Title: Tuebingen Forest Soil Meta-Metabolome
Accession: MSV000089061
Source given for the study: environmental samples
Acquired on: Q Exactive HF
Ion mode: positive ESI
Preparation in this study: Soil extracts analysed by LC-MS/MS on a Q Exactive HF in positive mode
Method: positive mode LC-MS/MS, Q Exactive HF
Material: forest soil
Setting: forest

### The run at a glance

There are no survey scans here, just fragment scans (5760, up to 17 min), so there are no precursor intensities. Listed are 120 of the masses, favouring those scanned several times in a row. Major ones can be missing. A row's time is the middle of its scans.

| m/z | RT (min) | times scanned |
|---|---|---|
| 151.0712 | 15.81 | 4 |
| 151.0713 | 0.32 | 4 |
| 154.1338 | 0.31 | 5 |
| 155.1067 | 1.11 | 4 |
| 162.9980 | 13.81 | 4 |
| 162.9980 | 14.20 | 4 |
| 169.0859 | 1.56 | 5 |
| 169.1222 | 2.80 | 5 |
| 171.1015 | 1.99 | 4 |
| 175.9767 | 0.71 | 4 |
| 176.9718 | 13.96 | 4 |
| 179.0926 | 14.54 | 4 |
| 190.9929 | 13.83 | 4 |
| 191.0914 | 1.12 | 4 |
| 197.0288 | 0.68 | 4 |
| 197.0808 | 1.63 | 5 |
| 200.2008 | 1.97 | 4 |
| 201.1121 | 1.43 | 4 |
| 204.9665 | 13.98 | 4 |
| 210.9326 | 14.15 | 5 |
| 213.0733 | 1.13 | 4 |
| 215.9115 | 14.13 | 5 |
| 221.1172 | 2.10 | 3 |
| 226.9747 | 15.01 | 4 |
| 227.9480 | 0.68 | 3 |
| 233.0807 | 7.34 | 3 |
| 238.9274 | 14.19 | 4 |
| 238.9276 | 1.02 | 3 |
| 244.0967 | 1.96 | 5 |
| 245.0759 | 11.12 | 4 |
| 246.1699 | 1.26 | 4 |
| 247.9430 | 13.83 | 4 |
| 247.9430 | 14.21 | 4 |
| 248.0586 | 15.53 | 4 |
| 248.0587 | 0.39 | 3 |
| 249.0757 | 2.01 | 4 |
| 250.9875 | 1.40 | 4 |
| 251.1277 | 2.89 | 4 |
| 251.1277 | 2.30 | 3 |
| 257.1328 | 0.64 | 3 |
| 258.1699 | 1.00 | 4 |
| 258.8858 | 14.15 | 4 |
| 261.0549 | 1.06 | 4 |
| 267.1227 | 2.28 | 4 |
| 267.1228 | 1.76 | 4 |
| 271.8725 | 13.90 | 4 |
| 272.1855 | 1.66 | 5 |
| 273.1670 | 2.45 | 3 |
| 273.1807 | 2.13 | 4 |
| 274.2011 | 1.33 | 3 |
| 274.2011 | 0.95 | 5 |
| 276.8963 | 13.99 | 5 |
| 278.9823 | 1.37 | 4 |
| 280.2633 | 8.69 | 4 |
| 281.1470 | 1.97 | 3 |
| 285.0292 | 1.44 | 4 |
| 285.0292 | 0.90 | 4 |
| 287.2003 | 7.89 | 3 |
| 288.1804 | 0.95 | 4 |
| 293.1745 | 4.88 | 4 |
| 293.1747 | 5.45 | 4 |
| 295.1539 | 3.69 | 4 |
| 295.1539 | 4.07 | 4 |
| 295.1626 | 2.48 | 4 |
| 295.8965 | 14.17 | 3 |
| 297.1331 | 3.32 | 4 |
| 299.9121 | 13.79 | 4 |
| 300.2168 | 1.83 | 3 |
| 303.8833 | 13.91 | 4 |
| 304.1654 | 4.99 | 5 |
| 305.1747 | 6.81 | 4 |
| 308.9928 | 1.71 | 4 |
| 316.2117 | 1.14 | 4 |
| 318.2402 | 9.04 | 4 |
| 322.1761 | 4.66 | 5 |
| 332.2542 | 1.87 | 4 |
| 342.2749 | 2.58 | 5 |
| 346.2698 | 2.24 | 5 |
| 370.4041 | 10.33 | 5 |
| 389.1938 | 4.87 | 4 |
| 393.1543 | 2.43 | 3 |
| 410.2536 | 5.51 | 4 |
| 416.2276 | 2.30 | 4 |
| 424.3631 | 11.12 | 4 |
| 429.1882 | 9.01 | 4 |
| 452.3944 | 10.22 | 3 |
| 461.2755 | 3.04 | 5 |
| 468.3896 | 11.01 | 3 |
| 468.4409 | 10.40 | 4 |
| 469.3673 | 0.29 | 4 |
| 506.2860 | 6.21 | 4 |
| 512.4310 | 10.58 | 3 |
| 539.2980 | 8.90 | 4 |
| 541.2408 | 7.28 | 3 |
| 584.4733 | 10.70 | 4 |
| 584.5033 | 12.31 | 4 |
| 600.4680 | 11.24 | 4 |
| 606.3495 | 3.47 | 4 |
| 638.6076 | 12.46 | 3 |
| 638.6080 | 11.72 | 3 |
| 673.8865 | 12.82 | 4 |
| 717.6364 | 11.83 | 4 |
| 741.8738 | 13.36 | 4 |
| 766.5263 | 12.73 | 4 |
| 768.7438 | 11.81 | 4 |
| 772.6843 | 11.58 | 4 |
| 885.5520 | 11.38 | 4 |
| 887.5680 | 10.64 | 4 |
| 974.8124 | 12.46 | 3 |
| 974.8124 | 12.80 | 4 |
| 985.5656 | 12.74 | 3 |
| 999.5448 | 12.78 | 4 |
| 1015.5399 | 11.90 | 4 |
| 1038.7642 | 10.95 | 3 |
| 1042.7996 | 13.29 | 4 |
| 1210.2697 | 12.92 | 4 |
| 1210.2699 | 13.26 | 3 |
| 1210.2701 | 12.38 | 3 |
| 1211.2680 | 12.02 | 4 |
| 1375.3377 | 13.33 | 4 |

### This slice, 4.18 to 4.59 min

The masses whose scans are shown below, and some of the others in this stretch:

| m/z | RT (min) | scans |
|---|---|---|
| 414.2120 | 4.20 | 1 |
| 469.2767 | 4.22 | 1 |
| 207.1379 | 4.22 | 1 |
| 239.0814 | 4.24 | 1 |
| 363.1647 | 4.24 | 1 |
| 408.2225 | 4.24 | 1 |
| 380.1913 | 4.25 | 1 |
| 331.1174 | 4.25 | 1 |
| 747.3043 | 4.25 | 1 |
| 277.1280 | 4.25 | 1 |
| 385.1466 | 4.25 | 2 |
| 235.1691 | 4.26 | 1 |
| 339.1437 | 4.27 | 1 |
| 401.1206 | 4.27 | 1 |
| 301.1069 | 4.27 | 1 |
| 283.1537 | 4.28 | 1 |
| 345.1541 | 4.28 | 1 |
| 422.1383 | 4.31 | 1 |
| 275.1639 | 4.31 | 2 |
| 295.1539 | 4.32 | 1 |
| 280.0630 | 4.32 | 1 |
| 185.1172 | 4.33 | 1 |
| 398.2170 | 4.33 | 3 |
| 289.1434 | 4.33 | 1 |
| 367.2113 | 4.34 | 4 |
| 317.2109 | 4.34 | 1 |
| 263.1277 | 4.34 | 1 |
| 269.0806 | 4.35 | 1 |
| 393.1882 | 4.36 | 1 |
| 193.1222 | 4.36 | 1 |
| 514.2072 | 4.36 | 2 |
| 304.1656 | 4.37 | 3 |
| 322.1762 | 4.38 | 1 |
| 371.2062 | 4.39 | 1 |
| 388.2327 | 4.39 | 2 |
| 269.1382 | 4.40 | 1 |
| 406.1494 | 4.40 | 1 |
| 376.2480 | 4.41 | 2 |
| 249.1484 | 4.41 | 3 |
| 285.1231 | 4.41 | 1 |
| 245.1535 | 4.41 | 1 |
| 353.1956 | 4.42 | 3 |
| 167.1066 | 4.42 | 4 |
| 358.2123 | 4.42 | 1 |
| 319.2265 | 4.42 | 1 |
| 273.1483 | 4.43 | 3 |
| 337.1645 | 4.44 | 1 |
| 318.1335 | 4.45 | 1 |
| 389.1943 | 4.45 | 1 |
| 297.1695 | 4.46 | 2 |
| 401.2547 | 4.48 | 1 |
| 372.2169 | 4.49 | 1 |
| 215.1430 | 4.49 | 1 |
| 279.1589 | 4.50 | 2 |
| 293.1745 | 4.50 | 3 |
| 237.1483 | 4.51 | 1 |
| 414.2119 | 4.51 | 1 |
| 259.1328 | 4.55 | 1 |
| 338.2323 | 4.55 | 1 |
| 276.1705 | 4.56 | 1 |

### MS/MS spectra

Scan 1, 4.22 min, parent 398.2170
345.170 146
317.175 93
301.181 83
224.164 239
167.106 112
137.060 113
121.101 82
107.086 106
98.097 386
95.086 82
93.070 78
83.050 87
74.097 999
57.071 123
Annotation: Ion formula C20H32NO7+; adduct and structure open. (p = 0.91).
Peak assignments: 57.071 C4H9+; 83.050 C5H7O+; 93.070 C7H9+; 95.086 C7H11+; 107.086 C8H11+; 137.060 C8H9O2+; 167.106 C10H15O2+; 224.164 C13H22NO2+; 301.181 C19H25O3+; 317.175 C19H25O4+; 345.170 C20H25O5+

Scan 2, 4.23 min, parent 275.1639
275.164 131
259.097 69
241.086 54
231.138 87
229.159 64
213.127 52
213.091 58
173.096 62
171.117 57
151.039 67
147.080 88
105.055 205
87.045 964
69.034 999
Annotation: Ion formula C17H23O3+; adduct and structure open. (p = 0.97).
Peak assignments: 69.034 C4H5O+; 87.045 C4H7O2+; 105.055 C4H9O3+; 151.039 C8H7O3+; 171.117 C13H15+; 173.096 C12H13O+; 213.091 C14H13O2+; 213.127 C15H17O+; 229.159 C16H21O+; 231.138 C15H19O2+; 275.164 precursor

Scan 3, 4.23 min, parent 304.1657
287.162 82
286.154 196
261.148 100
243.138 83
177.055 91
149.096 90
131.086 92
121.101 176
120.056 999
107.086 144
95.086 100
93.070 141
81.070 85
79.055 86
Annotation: Best ion formula, uncertain: C16H22N3O3+. (p = 0.74).
Peak assignments: 79.055 C6H7+; 81.070 C6H9+; 93.070 C7H9+; 95.086 C7H11+; 107.086 C8H11+; 120.056 C6H6N3+; 177.055 C10H9O3+

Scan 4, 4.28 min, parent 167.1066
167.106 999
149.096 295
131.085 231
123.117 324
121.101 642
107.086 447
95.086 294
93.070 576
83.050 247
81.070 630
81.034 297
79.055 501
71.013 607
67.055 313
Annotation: Ion formula C10H15O2+; adduct and structure open. (p = 1.00).
Peak assignments: 67.055 C5H7+; 71.013 C3H3O2+; 79.055 C6H7+; 81.034 C5H5O+; 81.070 C6H9+; 83.050 C5H7O+; 93.070 C7H9+; 95.086 C7H11+; 107.086 C8H11+; 123.117 C9H15+; 167.106 precursor

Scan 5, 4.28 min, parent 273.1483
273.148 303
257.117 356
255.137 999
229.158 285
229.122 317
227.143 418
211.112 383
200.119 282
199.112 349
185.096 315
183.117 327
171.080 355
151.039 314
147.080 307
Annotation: Ion formula C17H21O3+; adduct and structure open. (p = 0.99).
Peak assignments: 151.039 C8H7O3+; 171.080 C12H11O+; 183.117 C14H15+; 185.096 C13H13O+; 199.112 C14H15O+; 211.112 C15H15O+; 227.143 C16H19O+; 229.122 C15H17O2+; 229.158 C16H21O+; 273.148 precursor

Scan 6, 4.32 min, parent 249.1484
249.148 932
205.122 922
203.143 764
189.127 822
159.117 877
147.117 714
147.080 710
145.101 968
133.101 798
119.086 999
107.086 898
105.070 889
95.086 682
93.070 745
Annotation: Ion formula C15H21O3+; adduct and structure open. (p = 1.00).
Peak assignments: 93.070 C7H9+; 95.086 C7H11+; 105.070 C8H9+; 107.086 C8H11+; 119.086 C9H11+; 147.117 C11H15+; 189.127 C13H17O+; 203.143 C14H19O+; 205.122 C13H17O2+; 249.148 precursor

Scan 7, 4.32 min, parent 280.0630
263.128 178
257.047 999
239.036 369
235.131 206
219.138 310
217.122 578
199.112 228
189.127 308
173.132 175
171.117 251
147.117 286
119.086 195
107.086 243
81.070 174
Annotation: By mass alone: 119.086 C9H11+, 107.086 C8H11+, 81.070 C6H9+.

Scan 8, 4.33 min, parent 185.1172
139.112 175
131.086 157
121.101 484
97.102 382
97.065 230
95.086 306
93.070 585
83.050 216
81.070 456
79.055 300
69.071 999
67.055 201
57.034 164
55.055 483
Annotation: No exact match. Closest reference: 10-Methoxy-10-oxodecanoic acid, COC(=O)CCCCCCCCC(=O)O ([M+H-H2O]+ 199.1329), shifted by -14.0157 (-CH2). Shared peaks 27, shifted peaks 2. Ion formula C10H17O3+. The scaffold is a hypothesis.
Peak assignments: 55.055 C4H7+; 57.034 C3H5O+; 67.055 C5H7+; 69.071 C5H9+; 79.055 C6H7+; 81.070 C6H9+; 83.050 C5H7O+; 93.070 C7H9+; 95.086 C7H11+; 97.065 C6H9O+; 97.102 C7H13+; 139.112 C9H15O+

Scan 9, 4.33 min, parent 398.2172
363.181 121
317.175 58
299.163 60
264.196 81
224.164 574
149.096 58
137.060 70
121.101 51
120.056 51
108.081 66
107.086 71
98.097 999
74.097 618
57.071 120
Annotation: Ion formula C20H32NO7+; adduct and structure open. (p = 0.99).
Peak assignments: 57.071 C4H9+; 107.086 C8H11+; 137.060 C8H9O2+; 224.164 C13H22NO2+; 264.196 C16H26NO2+; 317.175 C19H25O4+; 363.181 C20H27O6+

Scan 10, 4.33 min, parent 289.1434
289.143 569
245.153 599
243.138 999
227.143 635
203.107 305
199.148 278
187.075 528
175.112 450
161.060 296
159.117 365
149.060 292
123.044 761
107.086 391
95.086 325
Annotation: C17H21O4+; most likely C17H20O4 as [M+H]+. No structure assigned. (p = 0.85).
Peak assignments: 95.086 C7H11+; 107.086 C8H11+; 123.044 C7H7O2+; 149.060 C9H9O2+; 161.060 C10H9O2+; 175.112 C12H15O+; 187.075 C12H11O2+; 199.148 C15H19+; 203.107 C13H15O2+; 227.143 C16H19O+; 243.138 C16H19O2+; 245.153 C16H21O2+; 289.143 precursor

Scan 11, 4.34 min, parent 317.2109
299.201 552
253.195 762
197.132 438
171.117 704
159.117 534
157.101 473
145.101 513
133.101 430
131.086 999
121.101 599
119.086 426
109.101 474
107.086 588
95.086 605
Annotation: C20H29O3+; most likely C20H28O3 as [M+H]+. No structure assigned. (p = 0.83).
Candidates for C20H28O3 [M+H]+, with the chance of each: 0.08 12-hydroxy-kaura-9(11),16-dien-18-oic acid, C=C1CC23CCC4C(C)(C(=O)O)CCCC4(C)C2=CC(O)C1C3; 0.05 C=C1CC23CC1CC=C2C1(C)CCCC(C)(C(=O)O)C1CC3O; 0.05 hydroxyretinoate, CC(C=CC1=C(C)C(O)CCC1(C)C)=CC=CC(C)=CC(=O)O; 0.04 C=C1C(=O)C23CCC4C(C)(C(=O)O)CCCC4(C)C2CCC1C3; 0.78 not listed
Peak assignments: 95.086 C7H11+; 107.086 C8H11+; 109.101 C8H13+; 119.086 C9H11+; 157.101 C12H13+; 171.117 C13H15+; 197.132 C15H17+; 253.195 C19H25+; 299.201 C20H27O2+

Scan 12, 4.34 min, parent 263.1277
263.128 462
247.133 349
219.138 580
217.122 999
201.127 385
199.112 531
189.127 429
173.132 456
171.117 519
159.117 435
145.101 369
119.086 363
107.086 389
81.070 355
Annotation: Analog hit: 7alpha-Hydroxydehydrocostus lactone | C=C1CCC2(O)C(=C)C(=O)OC2C2C(=C)CCC12 | [M+H]+ | delta +15.9949 | +O. 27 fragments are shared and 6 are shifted. Formula C15H18O4, [M+H]+. The scaffold is a hypothesis.
Peak assignments: 81.070 C6H9+; 107.086 C8H11+; 119.086 C9H11+; 173.132 C13H17+; 189.127 C13H17O+; 199.112 C14H15O+; 201.127 C14H17O+; 217.122 C14H17O2+; 219.138 C14H19O2+; 263.128 precursor

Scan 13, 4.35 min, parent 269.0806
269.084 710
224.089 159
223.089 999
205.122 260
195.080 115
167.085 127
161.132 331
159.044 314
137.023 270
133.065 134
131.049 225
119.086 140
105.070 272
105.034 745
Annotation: Losses from the precursor: C2H2O3 to 195.080. By mass alone: 137.023 C7H5O3+, 133.065 C9H9O+, 131.049 C9H7O+, 105.070 C8H9+.

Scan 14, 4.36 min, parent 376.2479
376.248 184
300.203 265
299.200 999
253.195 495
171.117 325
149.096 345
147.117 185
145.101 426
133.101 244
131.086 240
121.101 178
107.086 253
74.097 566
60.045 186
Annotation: Ion formula C22H34NO4+; adduct and structure open. (p = 1.00).
Peak assignments: 107.086 C8H11+; 147.117 C11H15+; 171.117 C13H15+; 253.195 C19H25+; 376.248 precursor

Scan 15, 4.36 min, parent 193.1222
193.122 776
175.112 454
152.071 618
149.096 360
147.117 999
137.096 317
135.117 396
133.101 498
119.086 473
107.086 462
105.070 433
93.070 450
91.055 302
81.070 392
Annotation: Ion formula C12H17O2+; adduct and structure open. (p = 1.00).
Peak assignments: 81.070 C6H9+; 91.055 C7H7+; 93.070 C7H9+; 105.070 C8H9+; 107.086 C8H11+; 119.086 C9H11+; 135.117 C10H15+; 137.096 C9H13O+; 147.117 C11H15+; 175.112 C12H15O+; 193.122 precursor

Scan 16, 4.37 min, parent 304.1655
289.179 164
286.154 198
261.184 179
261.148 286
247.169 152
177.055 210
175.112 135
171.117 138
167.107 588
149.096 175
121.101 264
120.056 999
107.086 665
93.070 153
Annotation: Best ion formula, uncertain: C16H22N3O3+. (p = 0.74).
Peak assignments: 93.070 C7H9+; 107.086 C8H11+; 120.056 C6H6N3+; 167.107 C10H15O2+; 171.117 C13H15+; 175.112 C12H15O+; 177.055 C10H9O3+; 247.169 C14H21N3O+•

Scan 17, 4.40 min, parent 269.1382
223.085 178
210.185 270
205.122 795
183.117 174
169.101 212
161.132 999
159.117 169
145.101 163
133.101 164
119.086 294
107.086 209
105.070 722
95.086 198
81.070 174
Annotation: C14H21O5+; most likely C14H20O5 as [M+H]+. No structure assigned. (p = 0.94).
Peak assignments: 81.070 C6H9+; 95.086 C7H11+; 105.070 C8H9+; 107.086 C8H11+; 119.086 C9H11+; 161.132 C12H17+; 169.101 C13H13+; 205.122 C13H17O2+

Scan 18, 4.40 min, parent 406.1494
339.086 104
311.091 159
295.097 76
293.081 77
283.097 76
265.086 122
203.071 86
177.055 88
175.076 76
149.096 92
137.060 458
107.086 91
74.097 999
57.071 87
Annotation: Ion formula C20H24NO8+; adduct and structure open. (p = 0.98).
Peak assignments: 57.071 C4H9+; 107.086 C8H11+; 137.060 C8H9O2+; 175.076 C11H11O2+; 177.055 C10H9O3+; 203.071 C12H11O3+; 265.086 C17H13O3+; 283.097 C17H15O4+; 293.081 C18H13O4+; 295.097 C18H15O4+; 311.091 C18H15O5+

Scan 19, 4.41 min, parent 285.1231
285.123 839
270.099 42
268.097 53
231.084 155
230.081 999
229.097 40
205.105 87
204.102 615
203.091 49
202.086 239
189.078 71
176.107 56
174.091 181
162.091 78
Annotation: [M+H]+ of C16H16N2O3; a weak lead is C#CCNC(=O)Cc1cc(=O)oc2cc(N(C)C)ccc12 or something close to it. (p = 0.52).
Candidates for C16H16N2O3 [M+H]+, with the chance of each: 0.42 C#CCNC(=O)Cc1cc(=O)oc2cc(N(C)C)ccc12; 0.58 not listed
Peak assignments: 162.091 C10H12NO+; 174.091 C11H12NO+; 176.107 C11H14NO+; 202.086 C12H12NO2+; 204.102 C12H14NO2+; 229.097 C13H13N2O2+; 230.081 C13H12NO3+; 268.097 C16H14NO3+; 285.123 precursor

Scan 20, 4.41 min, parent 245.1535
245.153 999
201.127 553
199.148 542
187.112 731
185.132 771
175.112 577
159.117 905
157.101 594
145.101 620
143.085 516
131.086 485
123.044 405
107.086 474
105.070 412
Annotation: Ion formula C16H21O2+; adduct and structure open. (p = 1.00).
Peak assignments: 105.070 C8H9+; 107.086 C8H11+; 123.044 C7H7O2+; 143.085 C11H11+; 157.101 C12H13+; 175.112 C12H15O+; 185.132 C14H17+; 187.112 C13H15O+; 199.148 C15H19+; 201.127 C14H17O+; 245.153 precursor

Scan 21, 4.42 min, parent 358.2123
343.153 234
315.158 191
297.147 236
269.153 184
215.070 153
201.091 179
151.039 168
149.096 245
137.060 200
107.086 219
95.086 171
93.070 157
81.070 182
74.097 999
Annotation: Candidate ion formulas, none certain: C20H28N3O3+ 0.79. Top candidate: [M+H]+ of C20H27N3O3. Under C20H28N3O3+: fragment formulas: 215.070 C13H11O3+, 201.091 C13H13O2+, 151.039 C8H7O3+, 137.060 C8H9O2+, 107.086 C8H11+, 95.086 C7H11+, 93.070 C7H9+, 81.070 C6H9+, 74.097 C4H12N+.

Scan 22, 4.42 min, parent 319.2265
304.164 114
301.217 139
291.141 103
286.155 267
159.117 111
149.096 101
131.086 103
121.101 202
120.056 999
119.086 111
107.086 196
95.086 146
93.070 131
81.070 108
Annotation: C20H31O3+; most likely C20H30O3 as [M+H]+. No structure assigned.

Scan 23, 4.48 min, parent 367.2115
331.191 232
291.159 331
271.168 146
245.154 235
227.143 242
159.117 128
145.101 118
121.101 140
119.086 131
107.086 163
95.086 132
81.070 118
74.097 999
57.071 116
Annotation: C20H31O6+; most likely C20H30O6 as [M+H]+. No structure assigned. (p = 0.75).
Peak assignments: 57.071 C4H9+; 81.070 C6H9+; 95.086 C7H11+; 107.086 C8H11+; 119.086 C9H11+; 245.154 C16H21O2+; 291.159 C17H23O4+; 331.191 C20H27O4+

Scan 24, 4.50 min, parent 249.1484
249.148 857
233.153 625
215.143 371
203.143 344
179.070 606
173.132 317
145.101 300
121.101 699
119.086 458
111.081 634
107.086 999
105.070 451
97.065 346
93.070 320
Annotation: Level 3: related to the [M+H]+ ion of 6,7-bis(hydroxymethyl)-4,9a-dimethyl-2,7,8,9-tetrahydro-1H-benzo[7]annulen-3-one, CC1=C2C=C(CO)C(CO)CCC2(C)CCC1=O, with -H2 (-2.0157 Da). (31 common, 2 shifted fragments) Ion C15H21O3+, neutral C15H20O3. Treat the relationship as a lead only.
Peak assignments: 93.070 C7H9+; 97.065 C6H9O+; 105.070 C8H9+; 107.086 C8H11+; 111.081 C7H11O+; 119.086 C9H11+; 173.132 C13H17+; 203.143 C14H19O+; 249.148 precursor

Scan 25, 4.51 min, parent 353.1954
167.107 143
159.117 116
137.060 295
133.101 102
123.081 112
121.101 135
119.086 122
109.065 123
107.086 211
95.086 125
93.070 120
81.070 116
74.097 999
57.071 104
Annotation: C19H29O6+; most likely C19H28O6 as [M+H]+. No structure assigned. (p = 0.84).
Peak assignments: 57.071 C4H9+; 81.070 C6H9+; 93.070 C7H9+; 95.086 C7H11+; 107.086 C8H11+; 109.065 C7H9O+; 119.086 C9H11+; 137.060 C8H9O2+; 167.107 C10H15O2+

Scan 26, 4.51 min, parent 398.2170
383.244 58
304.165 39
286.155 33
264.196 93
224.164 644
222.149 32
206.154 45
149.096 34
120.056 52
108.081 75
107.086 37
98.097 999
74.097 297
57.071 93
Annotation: Ion formula C20H32NO7+; adduct and structure open. (p = 0.99).
Peak assignments: 57.071 C4H9+; 206.154 C13H20NO+; 224.164 C13H22NO2+; 264.196 C16H26NO2+

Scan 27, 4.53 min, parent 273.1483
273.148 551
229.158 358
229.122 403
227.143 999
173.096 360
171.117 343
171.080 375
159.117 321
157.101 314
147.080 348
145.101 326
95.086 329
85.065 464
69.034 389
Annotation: Ion formula C17H21O3+; adduct and structure open. (p = 0.99).
Peak assignments: 69.034 C4H5O+; 85.065 C5H9O+; 95.086 C7H11+; 157.101 C12H13+; 171.080 C12H11O+; 171.117 C13H15+; 173.096 C12H13O+; 227.143 C16H19O+; 229.122 C15H17O2+; 229.158 C16H21O+; 273.148 precursor

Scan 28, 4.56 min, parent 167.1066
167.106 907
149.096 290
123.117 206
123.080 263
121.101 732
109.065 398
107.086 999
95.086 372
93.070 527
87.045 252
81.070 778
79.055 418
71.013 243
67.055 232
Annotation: Ion formula C10H15O2+; adduct and structure open. (p = 1.00).
Peak assignments: 67.055 C5H7+; 71.013 C3H3O2+; 79.055 C6H7+; 81.070 C6H9+; 87.045 C4H7O2+; 93.070 C7H9+; 95.086 C7H11+; 107.086 C8H11+; 109.065 C7H9O+; 123.117 C9H15+; 167.106 precursor

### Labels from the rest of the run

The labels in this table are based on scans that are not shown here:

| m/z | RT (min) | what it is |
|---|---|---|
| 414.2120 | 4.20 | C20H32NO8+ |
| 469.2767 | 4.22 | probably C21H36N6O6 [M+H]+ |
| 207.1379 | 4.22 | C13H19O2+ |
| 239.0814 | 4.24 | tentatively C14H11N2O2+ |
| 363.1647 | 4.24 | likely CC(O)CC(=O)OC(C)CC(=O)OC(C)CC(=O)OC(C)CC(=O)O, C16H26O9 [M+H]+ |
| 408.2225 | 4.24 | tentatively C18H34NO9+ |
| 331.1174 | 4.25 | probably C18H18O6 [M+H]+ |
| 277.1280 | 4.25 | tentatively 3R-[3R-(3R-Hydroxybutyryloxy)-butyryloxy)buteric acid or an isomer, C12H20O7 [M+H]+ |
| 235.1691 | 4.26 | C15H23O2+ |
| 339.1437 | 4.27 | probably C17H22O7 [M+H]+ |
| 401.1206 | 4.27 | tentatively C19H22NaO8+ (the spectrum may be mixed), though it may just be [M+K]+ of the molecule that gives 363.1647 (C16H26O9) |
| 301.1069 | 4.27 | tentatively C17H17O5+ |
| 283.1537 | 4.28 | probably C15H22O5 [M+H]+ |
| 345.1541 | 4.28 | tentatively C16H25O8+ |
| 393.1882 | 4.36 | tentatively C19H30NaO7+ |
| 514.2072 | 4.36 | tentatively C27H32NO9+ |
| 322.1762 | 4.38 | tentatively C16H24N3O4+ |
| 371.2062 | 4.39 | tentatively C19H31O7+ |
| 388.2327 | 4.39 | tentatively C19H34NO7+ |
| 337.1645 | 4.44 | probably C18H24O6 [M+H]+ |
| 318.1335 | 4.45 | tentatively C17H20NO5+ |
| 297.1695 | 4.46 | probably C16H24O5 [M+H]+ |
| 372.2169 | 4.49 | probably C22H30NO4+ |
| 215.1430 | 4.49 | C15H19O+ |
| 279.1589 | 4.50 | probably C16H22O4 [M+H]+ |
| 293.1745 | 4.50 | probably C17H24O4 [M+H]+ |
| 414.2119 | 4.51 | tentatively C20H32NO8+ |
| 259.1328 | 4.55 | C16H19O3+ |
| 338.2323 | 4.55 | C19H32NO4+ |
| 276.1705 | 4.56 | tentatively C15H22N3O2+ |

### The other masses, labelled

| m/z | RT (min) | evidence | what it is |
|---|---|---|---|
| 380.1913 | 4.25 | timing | probably [M+NH4]+ of the molecule that gives 363.1647 (C16H26O9) |
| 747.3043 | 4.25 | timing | probably [2M+Na]+ of the molecule that gives 363.1647 (C16H26O9) |
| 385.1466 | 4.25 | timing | probably [M+Na]+ of the molecule that gives 363.1647 (C16H26O9) |
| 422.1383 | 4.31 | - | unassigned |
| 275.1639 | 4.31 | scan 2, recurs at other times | C17H23O3+ (perhaps background, or a peak's tail) |
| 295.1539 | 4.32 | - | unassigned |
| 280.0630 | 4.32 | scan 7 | unassigned |
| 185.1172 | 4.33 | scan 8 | C10H17O3+ |
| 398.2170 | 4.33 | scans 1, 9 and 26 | C20H32NO7+ |
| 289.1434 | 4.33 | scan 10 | probably C17H20O4 [M+H]+ |
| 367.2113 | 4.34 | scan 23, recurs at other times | probably C20H30O6 [M+H]+ (perhaps background, or a peak's tail) |
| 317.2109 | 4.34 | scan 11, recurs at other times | probably C20H28O3 [M+H]+ (perhaps background, or a peak's tail) |
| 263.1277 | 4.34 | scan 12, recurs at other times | probably C15H18O4 [M+H]+ (perhaps background, or a peak's tail) |
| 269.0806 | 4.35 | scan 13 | unassigned |
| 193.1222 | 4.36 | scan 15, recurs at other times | C12H17O2+ (perhaps background, or a peak's tail) |
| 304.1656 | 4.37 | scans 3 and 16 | tentatively C16H22N3O3+ |
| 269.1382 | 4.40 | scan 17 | probably C14H20O5 [M+H]+ |
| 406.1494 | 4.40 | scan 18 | C20H24NO8+ |
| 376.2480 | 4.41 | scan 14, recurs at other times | C22H34NO4+ (perhaps background, or a peak's tail) |
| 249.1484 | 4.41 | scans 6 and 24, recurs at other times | probably C15H20O3 [M+H]+ (perhaps background, or a peak's tail) |
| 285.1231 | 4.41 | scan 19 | tentatively C#CCNC(=O)Cc1cc(=O)oc2cc(N(C)C)ccc12 or an isomer, C16H16N2O3 [M+H]+ |
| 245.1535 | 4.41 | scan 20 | C16H21O2+ |
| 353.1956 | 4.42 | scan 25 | probably C19H28O6 [M+H]+ |
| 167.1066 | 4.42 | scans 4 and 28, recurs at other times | C10H15O2+ (perhaps background, or a peak's tail) |
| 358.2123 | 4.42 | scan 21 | unassigned |
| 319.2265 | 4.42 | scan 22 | probably C20H30O3 [M+H]+ |
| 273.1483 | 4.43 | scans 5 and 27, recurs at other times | C17H21O3+ (perhaps background, or a peak's tail) |
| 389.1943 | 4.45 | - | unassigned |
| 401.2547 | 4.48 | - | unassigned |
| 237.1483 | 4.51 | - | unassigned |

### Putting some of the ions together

- At 4.24 min, 4 masses probably come from one molecule, likely CC(O)CC(=O)OC(C)CC(=O)OC(C)CC(=O)OC(C)CC(=O)O (C16H26O9): 363.1647 [M+H]+, 385.1466 [M+Na]+, 380.1913 [M+NH4]+ and 747.3043 [2M+Na]+.